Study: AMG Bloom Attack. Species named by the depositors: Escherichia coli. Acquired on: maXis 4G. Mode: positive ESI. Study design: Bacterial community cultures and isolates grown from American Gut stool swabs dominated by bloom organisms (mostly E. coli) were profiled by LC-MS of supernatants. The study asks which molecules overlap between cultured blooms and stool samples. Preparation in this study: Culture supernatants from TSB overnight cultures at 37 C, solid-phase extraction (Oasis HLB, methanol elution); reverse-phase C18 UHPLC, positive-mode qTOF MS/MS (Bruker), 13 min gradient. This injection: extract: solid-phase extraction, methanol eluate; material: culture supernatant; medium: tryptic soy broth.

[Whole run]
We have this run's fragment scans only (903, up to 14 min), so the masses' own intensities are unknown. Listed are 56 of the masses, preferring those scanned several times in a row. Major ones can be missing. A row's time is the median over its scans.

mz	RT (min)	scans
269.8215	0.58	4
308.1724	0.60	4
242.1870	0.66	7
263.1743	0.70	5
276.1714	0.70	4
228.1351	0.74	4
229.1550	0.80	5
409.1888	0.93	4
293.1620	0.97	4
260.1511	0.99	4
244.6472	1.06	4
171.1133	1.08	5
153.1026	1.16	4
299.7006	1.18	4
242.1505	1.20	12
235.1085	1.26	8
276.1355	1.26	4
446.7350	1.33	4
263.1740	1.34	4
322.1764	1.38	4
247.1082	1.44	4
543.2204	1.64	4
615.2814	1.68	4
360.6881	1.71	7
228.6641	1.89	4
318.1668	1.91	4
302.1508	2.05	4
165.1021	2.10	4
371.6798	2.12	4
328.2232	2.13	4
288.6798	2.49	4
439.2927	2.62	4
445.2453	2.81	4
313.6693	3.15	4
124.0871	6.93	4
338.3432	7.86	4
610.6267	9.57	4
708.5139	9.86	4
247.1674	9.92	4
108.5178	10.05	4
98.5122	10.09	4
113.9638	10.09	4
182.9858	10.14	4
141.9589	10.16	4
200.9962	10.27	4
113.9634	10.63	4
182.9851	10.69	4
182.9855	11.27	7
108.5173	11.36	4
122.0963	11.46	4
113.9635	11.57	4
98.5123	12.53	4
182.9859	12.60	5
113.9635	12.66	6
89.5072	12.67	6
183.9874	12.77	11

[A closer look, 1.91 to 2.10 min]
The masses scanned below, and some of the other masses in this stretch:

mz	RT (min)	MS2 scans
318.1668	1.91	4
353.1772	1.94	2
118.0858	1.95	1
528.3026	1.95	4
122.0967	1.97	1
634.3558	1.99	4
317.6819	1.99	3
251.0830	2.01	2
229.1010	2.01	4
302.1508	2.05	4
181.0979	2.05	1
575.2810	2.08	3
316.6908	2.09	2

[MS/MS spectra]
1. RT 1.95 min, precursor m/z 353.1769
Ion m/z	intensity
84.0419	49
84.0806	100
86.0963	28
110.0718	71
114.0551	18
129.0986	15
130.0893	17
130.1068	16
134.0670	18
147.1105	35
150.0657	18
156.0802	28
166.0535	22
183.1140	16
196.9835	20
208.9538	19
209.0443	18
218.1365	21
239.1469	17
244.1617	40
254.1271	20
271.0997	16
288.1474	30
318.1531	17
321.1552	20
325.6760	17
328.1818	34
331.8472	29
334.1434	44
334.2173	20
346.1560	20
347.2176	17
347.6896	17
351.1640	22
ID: Fragments with one fitting formula: 114.0551 C5H8NO2+, 86.0963 C5H12N+, 84.0806 C5H10N+. Often a marker: 86.0963 (leucine or isoleucine immonium), 84.0806 (lysine or pipecolate immonium); isomers are possible.

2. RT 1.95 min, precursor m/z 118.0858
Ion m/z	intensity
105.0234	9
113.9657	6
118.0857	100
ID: Ion formula probably C5H12NO2+. This scan alone may not settle the call.

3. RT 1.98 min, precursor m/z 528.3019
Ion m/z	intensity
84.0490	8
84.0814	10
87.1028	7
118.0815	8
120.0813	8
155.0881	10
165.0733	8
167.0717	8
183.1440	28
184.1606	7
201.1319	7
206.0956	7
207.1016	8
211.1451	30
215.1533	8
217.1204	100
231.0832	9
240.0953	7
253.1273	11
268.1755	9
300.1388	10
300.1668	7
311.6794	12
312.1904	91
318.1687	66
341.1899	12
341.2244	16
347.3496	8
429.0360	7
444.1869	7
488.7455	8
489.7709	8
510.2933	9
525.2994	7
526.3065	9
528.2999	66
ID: C24H42N5O8+; most likely C24H41N5O8 as [M+H]+. No structure assigned. Likely class: Polypeptides. This scan alone may not settle the call.
Structure candidates for C24H41N5O8 [M+H]+, most likely first:
  CC(C)CC(NC(=O)C1CCCN1)C(=O)NC(C(=O)N1CCCC1C(=O)NC(C(=O)O)C(C)O)C(C)O (in silico): 0.11
  CCC(C)C(NC(=O)C1CCCN1)C(=O)NC(C(=O)N1CCCC1C(=O)NC(C(=O)O)C(C)O)C(C)O (in silico): 0.04
  something else: 0.85
Fragment ions:
  84.0814 C5H10N+
  120.0813 C8H10N+
  206.0956 C15H12N+
  207.1016 C12H15O3+
  211.1451 C11H19N2O2+
  215.1533 C14H19N2+
  231.0832 C5H15N2O8+
  300.1388 C9H22N3O8+
  312.1904 C15H26N3O4+
  318.1687 C18H24NO4+
  341.1899 C13H29N2O8+
  510.2933 C24H40N5O7+ (H2O lost)
  528.2999 precursor

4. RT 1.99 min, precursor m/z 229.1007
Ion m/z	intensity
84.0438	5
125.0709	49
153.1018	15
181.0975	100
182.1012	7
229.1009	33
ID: Tentatively cyclo(methionylpropyl), CSCCC1NC(=O)C2CCCN2C1=O or a related isomer (C10H16N2O2S, [M+H]+).
Fragment ions:
  84.0438 C4H6NO+
  125.0709 C6H9N2O+
  153.1018 C8H13N2O+ (C2H4OS lost)
  181.0975 C9H13N2O2+ (CH4S lost)
  229.1009 precursor

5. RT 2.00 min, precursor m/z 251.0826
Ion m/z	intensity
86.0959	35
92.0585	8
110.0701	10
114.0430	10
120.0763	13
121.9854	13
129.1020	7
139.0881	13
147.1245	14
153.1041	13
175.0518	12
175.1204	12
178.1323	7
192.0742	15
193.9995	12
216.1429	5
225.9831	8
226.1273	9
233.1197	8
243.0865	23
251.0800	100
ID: Comes out with scan 4, and together they fit one molecule, C10H16N2O2S, as [M+H]+ there and [M+Na]+ here. The ion is then C10H16N2NaO2S+.

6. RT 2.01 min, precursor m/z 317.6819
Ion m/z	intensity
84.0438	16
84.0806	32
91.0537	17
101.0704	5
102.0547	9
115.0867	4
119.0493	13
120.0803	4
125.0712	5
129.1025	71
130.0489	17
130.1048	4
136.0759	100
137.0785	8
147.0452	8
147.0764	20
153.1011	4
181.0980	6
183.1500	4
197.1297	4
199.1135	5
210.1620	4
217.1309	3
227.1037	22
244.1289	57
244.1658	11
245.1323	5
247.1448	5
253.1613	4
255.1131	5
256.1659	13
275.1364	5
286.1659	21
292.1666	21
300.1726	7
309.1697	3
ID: Fragments with one fitting formula: 102.0547 C4H8NO2+, 101.0704 C4H9N2O+, 84.0806 C5H10N+. Often a marker: 84.0806 (lysine or pipecolate immonium); isomers are possible.

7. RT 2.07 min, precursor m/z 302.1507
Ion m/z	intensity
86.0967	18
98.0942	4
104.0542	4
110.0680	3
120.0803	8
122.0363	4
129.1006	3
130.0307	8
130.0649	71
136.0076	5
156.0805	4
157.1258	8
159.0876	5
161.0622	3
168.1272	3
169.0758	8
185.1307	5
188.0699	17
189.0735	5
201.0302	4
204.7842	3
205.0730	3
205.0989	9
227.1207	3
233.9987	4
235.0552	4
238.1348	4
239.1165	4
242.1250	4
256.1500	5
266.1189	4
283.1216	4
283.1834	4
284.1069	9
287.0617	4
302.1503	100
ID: C16H20N3O3+; most likely C16H19N3O3 as [M+H]+. No structure assigned. This scan alone may not settle the call.
Fragment ions:
  86.0967 C5H12N+
  120.0803 C8H10N+
  129.1006 C6H13N2O+
  130.0649 C9H8N+
  156.0805 C11H10N+
  169.0758 C11H9N2+
  185.1307 C14H17+
  188.0699 C11H10NO2+
  238.1348 C15H16N3+ (CH2O2 + H2O lost)
  239.1165 C15H15N2O+ (CH5NO2 lost)
  302.1503 precursor

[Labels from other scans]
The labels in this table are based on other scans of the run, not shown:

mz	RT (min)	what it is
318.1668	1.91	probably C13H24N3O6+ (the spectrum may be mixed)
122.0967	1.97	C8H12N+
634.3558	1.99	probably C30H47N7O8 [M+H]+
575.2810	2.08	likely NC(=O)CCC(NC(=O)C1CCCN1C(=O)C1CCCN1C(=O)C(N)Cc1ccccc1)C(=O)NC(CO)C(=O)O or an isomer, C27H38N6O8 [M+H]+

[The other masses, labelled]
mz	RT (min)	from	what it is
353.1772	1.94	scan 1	unlabelled
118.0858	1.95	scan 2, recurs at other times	tentatively C5H12NO2+ (perhaps background, or a peak's tail)
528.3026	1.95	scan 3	probably C24H41N5O8 [M+H]+
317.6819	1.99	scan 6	unlabelled
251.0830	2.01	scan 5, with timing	probably [M+Na]+ of the molecule that gives 229.1010 (tentatively cyclo(methionylpropyl) or an isomer)
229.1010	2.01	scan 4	tentatively cyclo(methionylpropyl) or an isomer, C10H16N2O2S [M+H]+
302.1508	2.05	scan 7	probably C16H19N3O3 [M+H]+
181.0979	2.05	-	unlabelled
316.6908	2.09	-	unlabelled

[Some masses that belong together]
- At 2.01 min, 2 masses probably come from one molecule, tentatively cyclo(methionylpropyl) or an isomer (C10H16N2O2S): 229.1010 [M+H]+ and 251.0830 [M+Na]+.